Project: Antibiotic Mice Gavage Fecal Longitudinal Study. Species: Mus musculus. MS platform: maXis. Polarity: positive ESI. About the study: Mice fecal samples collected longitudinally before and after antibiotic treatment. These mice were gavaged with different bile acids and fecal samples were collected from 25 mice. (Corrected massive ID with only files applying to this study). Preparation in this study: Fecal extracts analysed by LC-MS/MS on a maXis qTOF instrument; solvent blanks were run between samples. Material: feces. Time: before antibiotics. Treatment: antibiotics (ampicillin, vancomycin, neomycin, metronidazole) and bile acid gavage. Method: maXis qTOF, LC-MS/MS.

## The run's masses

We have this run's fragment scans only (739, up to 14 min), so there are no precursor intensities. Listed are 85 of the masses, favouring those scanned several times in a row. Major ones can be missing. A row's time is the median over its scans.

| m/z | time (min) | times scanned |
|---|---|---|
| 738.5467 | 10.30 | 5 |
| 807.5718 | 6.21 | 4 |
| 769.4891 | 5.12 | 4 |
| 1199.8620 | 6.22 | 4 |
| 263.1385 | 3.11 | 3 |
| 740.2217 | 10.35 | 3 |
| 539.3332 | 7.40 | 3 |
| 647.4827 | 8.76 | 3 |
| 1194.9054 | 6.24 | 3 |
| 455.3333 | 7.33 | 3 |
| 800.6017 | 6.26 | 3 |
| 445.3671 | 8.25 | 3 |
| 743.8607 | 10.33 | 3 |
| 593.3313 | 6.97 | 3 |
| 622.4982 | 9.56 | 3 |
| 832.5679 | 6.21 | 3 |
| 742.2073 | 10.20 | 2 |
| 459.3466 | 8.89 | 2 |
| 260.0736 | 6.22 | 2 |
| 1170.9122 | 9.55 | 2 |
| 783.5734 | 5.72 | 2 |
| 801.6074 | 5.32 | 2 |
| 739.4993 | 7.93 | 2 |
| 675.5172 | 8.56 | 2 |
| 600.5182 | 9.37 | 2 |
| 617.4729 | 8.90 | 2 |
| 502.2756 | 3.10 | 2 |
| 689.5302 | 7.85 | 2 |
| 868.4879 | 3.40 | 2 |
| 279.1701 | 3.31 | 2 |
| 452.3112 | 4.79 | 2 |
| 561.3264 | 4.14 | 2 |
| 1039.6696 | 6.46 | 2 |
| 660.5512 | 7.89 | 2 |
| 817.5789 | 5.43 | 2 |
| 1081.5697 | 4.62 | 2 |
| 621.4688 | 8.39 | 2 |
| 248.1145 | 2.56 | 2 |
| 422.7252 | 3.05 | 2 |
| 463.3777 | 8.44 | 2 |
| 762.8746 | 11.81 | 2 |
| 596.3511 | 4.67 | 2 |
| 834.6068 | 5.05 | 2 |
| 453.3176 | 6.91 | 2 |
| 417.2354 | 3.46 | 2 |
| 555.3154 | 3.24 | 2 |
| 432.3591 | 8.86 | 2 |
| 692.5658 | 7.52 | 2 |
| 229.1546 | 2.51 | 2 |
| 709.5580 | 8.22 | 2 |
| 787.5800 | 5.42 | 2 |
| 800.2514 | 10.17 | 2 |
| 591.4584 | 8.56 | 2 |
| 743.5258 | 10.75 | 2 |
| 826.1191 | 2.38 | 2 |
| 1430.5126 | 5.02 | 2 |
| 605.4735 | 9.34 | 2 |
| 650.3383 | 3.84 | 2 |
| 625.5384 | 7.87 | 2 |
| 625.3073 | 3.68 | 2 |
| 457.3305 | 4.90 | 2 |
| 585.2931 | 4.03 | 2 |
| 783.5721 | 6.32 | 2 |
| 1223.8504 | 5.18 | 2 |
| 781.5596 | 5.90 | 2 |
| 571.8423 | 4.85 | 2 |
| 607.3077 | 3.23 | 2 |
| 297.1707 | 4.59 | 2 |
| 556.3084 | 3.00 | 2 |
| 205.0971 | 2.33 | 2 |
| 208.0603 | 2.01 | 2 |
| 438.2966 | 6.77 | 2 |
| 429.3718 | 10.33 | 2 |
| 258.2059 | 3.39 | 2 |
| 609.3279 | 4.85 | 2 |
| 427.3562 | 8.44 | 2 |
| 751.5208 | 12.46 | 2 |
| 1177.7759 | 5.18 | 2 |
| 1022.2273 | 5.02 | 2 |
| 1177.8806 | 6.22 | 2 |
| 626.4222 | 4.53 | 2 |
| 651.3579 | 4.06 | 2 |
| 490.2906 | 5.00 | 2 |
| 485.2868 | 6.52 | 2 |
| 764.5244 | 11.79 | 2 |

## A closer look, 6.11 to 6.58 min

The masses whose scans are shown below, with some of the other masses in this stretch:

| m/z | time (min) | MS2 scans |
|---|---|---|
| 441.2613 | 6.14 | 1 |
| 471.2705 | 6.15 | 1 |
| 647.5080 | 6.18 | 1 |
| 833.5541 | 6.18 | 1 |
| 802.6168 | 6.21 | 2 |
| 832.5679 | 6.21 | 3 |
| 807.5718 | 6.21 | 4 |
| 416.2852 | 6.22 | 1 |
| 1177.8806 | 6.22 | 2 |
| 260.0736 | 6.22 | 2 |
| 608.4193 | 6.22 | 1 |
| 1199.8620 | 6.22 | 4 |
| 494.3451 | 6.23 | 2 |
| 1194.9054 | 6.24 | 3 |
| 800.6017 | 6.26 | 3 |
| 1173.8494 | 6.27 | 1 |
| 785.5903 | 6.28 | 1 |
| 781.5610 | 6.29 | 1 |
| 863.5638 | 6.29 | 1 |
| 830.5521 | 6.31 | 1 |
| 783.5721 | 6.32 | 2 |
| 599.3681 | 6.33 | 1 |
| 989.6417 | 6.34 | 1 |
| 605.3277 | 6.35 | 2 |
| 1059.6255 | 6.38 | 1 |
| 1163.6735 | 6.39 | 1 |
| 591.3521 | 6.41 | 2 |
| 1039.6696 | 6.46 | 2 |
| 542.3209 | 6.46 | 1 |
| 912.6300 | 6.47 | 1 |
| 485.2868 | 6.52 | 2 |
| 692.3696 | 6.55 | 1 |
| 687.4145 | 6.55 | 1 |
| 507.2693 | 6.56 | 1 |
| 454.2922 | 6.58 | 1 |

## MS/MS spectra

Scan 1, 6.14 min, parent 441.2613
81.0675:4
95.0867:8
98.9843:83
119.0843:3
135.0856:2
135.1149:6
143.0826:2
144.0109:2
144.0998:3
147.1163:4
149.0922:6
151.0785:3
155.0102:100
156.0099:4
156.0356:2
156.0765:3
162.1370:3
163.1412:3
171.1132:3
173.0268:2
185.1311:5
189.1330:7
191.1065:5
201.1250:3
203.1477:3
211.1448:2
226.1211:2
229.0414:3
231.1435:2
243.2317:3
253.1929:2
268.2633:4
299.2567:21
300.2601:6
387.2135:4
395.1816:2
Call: Best ion formula, uncertain: C20H42O8P+. (p = 0.57).
Assigned peaks:
  m/z 387.2135 C16H36O8P+
  m/z 299.2567 C18H35O3+
  m/z 191.1065 C12H15O2+
  m/z 155.0102 C3H8O5P+
  m/z 147.1163 C11H15+
  m/z 98.9843 H4O4P+

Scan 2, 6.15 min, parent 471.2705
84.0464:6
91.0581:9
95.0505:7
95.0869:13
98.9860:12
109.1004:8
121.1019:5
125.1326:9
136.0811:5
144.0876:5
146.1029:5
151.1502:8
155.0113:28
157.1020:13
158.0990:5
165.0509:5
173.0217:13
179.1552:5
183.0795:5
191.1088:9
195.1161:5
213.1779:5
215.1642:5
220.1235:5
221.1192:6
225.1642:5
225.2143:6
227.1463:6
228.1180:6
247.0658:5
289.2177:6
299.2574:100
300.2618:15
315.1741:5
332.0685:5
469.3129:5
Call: Likely the lipid LPG 15:0 (C21H43O9P, [M+H]+). (p = 0.74).
Assigned peaks:
  m/z 299.2574 C18H35O3+
  m/z 225.1642 C17H21+
  m/z 215.1642 C12H23O3+
  m/z 195.1161 C15H15+
  m/z 183.0795 C13H11O+
  m/z 173.0217 C3H10O6P+
  m/z 157.1020 C12H13+
  m/z 155.0113 C3H8O5P+
  m/z 125.1326 C9H17+
  m/z 121.1019 C9H13+
  m/z 109.1004 C8H13+

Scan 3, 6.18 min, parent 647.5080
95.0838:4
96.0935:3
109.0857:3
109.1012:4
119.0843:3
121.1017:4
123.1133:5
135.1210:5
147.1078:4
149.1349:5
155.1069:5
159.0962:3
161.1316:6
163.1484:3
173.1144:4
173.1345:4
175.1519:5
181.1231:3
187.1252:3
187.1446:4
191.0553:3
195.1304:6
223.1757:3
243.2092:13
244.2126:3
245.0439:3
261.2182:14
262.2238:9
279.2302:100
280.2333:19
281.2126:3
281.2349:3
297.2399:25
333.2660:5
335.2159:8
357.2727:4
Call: Best ion formula, uncertain: C36H71O9+. A better scan would help confirm this. (p = 0.78).
Assigned peaks:
  m/z 279.2302 C18H31O2+
  m/z 161.1316 C12H17+
  m/z 155.1069 C9H15O2+
Structure candidates for C36H70O9 [M+H]+, most likely first:
  15% O=C(O)CCCCCCCC(O)C(O)CCCCCCCCOC(=O)CCCCCCCC(O)C(O)CCCCCCCCO
  85% none of these

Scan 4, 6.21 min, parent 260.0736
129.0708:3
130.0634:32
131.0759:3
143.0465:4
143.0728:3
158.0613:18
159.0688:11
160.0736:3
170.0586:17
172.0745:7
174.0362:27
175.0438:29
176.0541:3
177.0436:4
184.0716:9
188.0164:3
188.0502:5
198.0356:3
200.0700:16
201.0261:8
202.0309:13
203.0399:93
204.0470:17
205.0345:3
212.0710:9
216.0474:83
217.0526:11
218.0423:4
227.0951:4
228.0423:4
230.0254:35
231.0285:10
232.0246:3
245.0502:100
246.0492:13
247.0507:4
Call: Likely formula C14H13NO2S ([M+H]+, ion C14H14NO2S+). (p = 0.85).
Assigned peaks:
  m/z 245.0502 C13H11NO2S+•
  m/z 216.0474 C12H10NOS+
  m/z 212.0710 C13H10NO2+
  m/z 204.0470 C11H10NOS+
  m/z 203.0399 C11H9NOS+•
  m/z 202.0309 C11H8NOS+
  m/z 200.0700 C12H10NO2+
  m/z 174.0362 C10H8NS+

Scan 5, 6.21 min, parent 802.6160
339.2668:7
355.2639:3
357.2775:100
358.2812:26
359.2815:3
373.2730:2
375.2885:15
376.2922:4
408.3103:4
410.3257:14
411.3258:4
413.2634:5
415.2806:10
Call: The ion is C48H84NO8+. Another ion of the same compound would help confirm this. (p = 0.93).
Assigned peaks:
  m/z 410.3257 C24H44NO4+
  m/z 408.3103 C24H42NO4+
  m/z 375.2885 C24H39O3+
  m/z 357.2775 C24H37O2+
  m/z 339.2668 C24H35O+

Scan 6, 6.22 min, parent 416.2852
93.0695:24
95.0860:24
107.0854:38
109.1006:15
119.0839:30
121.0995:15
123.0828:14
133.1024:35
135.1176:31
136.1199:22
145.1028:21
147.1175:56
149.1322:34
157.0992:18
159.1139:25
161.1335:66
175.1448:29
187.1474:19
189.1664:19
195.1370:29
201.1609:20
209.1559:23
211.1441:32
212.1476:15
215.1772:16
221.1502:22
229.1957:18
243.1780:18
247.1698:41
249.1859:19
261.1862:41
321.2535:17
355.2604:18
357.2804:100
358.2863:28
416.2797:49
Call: Likely Deoxycholic acid, CC(CCC(=O)O)C1CCC2C3CCC4CC(O)CCC4(C)C3CC(O)C12C or a close isomer (C24H40O4, [M+Na]+). (p = 0.78) Likely class: Steroids and steroid derivatives. The selected precursor is its M+1 isotope peak.

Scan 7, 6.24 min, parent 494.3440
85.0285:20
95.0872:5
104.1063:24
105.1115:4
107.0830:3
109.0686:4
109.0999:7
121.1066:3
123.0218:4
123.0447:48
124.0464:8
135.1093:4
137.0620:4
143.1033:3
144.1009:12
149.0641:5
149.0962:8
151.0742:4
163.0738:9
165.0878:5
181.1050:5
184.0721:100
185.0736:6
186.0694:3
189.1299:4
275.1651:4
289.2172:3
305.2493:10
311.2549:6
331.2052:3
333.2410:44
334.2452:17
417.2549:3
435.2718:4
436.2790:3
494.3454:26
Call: Small ions: 149.0962 C10H13O+, 123.0447 C7H7O2+, 104.1063 C5H14NO+, 85.0285 C4H5O2+. Possible markers: 104.1063 (choline).

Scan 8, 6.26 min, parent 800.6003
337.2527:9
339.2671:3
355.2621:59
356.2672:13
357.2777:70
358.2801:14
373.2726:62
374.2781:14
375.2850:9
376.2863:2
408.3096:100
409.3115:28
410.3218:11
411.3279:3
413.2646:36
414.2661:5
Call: Best ion formula, uncertain: C48H82NO8+. (p = 0.62).
Assigned peaks:
  m/z 408.3096 C24H42NO4+
  m/z 373.2726 C24H37O3+
  m/z 357.2777 C24H37O2+
  m/z 355.2621 C24H35O2+
  m/z 337.2527 C24H33O+

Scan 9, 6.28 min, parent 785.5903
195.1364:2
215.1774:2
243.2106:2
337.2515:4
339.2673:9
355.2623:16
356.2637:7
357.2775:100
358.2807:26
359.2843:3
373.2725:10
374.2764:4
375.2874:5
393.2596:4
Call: The ion is C48H81O8+. (p = 1.00).
Assigned peaks:
  m/z 375.2874 C24H39O3+
  m/z 373.2725 C24H37O3+
  m/z 357.2775 C24H37O2+
  m/z 355.2623 C24H35O2+
  m/z 339.2673 C24H35O+
  m/z 337.2515 C24H33O+

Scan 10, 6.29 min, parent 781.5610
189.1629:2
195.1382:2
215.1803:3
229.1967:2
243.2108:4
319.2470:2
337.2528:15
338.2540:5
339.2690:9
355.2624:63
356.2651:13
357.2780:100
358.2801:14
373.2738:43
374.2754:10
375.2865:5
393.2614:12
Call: The ion is C48H77O8+. (p = 0.98).
Assigned peaks:
  m/z 393.2614 C23H37O5+
  m/z 373.2738 C24H37O3+
  m/z 357.2780 C24H37O2+
  m/z 355.2624 C24H35O2+
  m/z 339.2690 C24H35O+
  m/z 337.2528 C24H33O+

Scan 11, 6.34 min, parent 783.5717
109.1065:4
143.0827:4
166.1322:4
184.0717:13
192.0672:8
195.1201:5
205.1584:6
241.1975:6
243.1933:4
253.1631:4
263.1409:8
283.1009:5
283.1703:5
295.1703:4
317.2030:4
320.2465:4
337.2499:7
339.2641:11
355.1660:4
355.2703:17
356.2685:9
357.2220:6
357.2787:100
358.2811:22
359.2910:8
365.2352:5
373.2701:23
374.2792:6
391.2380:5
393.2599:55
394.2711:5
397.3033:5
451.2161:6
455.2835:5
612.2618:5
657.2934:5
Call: Best ion formula, uncertain: C48H79O8+. A better scan would help confirm this.

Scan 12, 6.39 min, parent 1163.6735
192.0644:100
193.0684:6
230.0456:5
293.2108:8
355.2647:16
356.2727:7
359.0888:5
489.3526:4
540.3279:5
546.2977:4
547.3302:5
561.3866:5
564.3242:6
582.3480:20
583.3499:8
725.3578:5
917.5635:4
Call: Likely formula C34H47NO7 ([2M+H]+, ion C68H95N2O14+). Another ion of the same compound would help confirm this. (p = 0.90).
Assigned peaks:
  m/z 725.3578 C46H49N2O6+
  m/z 359.0888 C17H15N2O7+
  m/z 355.2647 C24H35O2+
  m/z 293.2108 C18H29O3+
  m/z 230.0456 C12H8NO4+
  m/z 192.0644 C10H10NO3+

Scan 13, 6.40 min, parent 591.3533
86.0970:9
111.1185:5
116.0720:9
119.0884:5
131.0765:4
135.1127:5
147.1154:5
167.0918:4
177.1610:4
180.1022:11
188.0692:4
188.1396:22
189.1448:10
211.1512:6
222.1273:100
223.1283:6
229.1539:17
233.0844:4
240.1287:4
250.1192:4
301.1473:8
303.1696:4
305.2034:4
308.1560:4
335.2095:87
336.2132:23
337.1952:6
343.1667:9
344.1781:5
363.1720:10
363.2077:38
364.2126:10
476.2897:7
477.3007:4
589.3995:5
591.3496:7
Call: Best ion formula, uncertain: C34H47N4O5+. (p = 0.63).
Assigned peaks:
  m/z 591.3496 C34H47N4O5+ precursor
  m/z 476.2897 C29H38N3O3+
  m/z 363.2077 C23H27N2O2+
  m/z 363.1720 C22H23N2O3+
  m/z 343.1667 C19H23N2O4+
  m/z 337.1952 C26H25+
  m/z 335.2095 C19H29NO4+•
  m/z 303.1696 C17H23N2O3+
  m/z 250.1192 C12H16N3O3+
  m/z 229.1539 C11H21N2O3+
  m/z 222.1273 C16H16N+
  m/z 188.1396 C8H18N3O2+
  m/z 180.1022 C10H14NO2+
  m/z 135.1127 C5H15N2O2+
  m/z 86.0970 C5H12N+

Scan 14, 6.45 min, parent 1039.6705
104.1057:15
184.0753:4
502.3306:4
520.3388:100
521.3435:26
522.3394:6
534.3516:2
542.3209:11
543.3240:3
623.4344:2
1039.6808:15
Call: Best ion formula, uncertain: C52H101N2O14P2+. A better scan would help confirm this. Some main peaks are unassigned, so the spectrum may be mixed.

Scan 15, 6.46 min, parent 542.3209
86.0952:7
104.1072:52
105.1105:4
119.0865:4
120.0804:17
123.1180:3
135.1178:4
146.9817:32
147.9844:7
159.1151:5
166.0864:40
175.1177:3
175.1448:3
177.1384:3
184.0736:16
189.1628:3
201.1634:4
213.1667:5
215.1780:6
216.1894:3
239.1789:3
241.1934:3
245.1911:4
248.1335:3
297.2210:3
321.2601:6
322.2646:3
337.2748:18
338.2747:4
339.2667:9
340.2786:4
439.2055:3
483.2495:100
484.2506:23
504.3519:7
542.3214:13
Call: A weak lead: LPC 20:5, C28H48NO7P, [M+H]+. A better scan would help confirm this. (p = 0.56).
Assigned peaks:
  m/z 542.3214 C28H49NO7P+ precursor
  m/z 483.2495 C25H40O7P+
  m/z 337.2748 C21H37O3+
  m/z 201.1634 C15H21+
  m/z 184.0736 C5H15NO4P+
  m/z 166.0864 C9H12NO2+
  m/z 120.0804 C8H10N+
  m/z 104.1072 C5H14NO+

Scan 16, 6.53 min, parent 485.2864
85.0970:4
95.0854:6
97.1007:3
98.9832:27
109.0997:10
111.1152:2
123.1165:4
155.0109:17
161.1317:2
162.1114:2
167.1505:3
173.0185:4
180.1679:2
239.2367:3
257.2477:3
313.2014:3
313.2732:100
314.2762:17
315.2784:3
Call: A weak lead: LPG 16:0, C22H45O9P, [M+H]+. A better scan would help confirm this. (p = 0.69).
Assigned peaks:
  m/z 313.2732 C19H37O3+
  m/z 155.0109 C3H8O5P+
  m/z 123.1165 C9H15+
  m/z 98.9832 H4O4P+
  m/z 95.0854 C7H11+

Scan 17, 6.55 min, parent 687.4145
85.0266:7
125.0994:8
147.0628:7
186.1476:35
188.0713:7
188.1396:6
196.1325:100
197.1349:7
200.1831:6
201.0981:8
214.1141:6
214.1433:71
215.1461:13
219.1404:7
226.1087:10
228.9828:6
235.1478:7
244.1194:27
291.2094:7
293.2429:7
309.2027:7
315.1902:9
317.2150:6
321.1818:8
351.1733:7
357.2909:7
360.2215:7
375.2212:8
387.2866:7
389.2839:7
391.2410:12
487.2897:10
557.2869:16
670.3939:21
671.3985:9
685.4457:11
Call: Best ion formula, uncertain: C33H59N4O11+. (p = 0.61). Likely class: Peptidomimetics.
Assigned peaks:
  m/z 670.3939 C33H56N3O11+
  m/z 487.2897 C25H43O9+
  m/z 387.2866 C20H39N2O5+
  m/z 357.2909 C23H37N2O+
  m/z 351.1733 C26H23O+
  m/z 321.1818 C17H25N2O4+
  m/z 315.1902 C15H27N2O5+
  m/z 309.2027 C13H29N2O6+
  m/z 293.2429 C14H33N2O4+
  m/z 291.2094 C22H27+
  m/z 244.1194 C14H16N2O2+•
  m/z 235.1478 C18H19+
  m/z 226.1087 C14H14N2O+•
  m/z 214.1433 C11H20NO3+
  m/z 201.0981 C7H13N4O3+
  m/z 196.1325 C11H18NO2+
  m/z 188.1396 C8H18N3O2+
  m/z 188.0713 C11H10NO2+

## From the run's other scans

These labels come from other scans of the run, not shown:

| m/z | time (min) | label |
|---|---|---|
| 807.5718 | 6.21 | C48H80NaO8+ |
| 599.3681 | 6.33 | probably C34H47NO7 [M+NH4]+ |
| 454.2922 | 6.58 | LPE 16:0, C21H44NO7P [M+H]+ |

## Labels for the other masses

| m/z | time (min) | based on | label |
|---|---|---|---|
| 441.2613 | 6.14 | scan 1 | tentatively C20H42O8P+ |
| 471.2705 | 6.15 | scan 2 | likely LPG 15:0, C21H43O9P [M+H]+ |
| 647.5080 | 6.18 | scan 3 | tentatively C36H71O9+ |
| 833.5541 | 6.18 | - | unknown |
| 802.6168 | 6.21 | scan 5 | probably C48H84NO8+ |
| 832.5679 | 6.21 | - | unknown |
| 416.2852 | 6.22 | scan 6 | perhaps an isotope peak of C24H40NaO4+ |
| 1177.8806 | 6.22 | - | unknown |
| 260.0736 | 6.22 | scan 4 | probably C14H13NO2S [M+H]+ |
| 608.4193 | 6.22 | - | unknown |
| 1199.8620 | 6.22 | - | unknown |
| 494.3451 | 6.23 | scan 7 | unknown |
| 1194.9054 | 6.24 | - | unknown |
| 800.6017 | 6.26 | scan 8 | tentatively C48H82NO8+ |
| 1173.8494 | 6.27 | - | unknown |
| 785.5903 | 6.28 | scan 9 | C48H81O8+ |
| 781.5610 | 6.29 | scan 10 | C48H77O8+ |
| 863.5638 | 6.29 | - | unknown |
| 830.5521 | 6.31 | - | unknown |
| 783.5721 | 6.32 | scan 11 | tentatively C48H79O8+ |
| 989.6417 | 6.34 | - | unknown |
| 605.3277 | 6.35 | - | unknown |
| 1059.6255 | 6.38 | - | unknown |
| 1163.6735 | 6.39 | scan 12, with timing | probably [2M+H]+ of the molecule that gives 599.3681 (C34H47NO7) |
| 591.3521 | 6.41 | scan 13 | tentatively C34H47N4O5+ |
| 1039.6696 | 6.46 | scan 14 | tentatively C52H101N2O14P2+ (the spectrum may be mixed) |
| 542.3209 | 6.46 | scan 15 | tentatively LPC 20:5, C28H48NO7P [M+H]+ |
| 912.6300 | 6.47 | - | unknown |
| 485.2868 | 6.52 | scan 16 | tentatively LPG 16:0, C22H45O9P [M+H]+ |
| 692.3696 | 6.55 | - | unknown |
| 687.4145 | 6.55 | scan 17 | tentatively C33H59N4O11+ |
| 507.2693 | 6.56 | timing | probably [M+Na]+ of the molecule that gives 485.2868 (tentatively LPG 16:0) |

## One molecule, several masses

- At 6.33 min, 2 masses probably come from one molecule, C34H47NO7: 599.3681 [M+NH4]+ and 1163.6735 [2M+H]+.
- At 6.52 min, 2 masses probably come from one molecule, tentatively LPG 16:0 (C22H45O9P): 485.2868 [M+H]+ and 507.2693 [M+Na]+.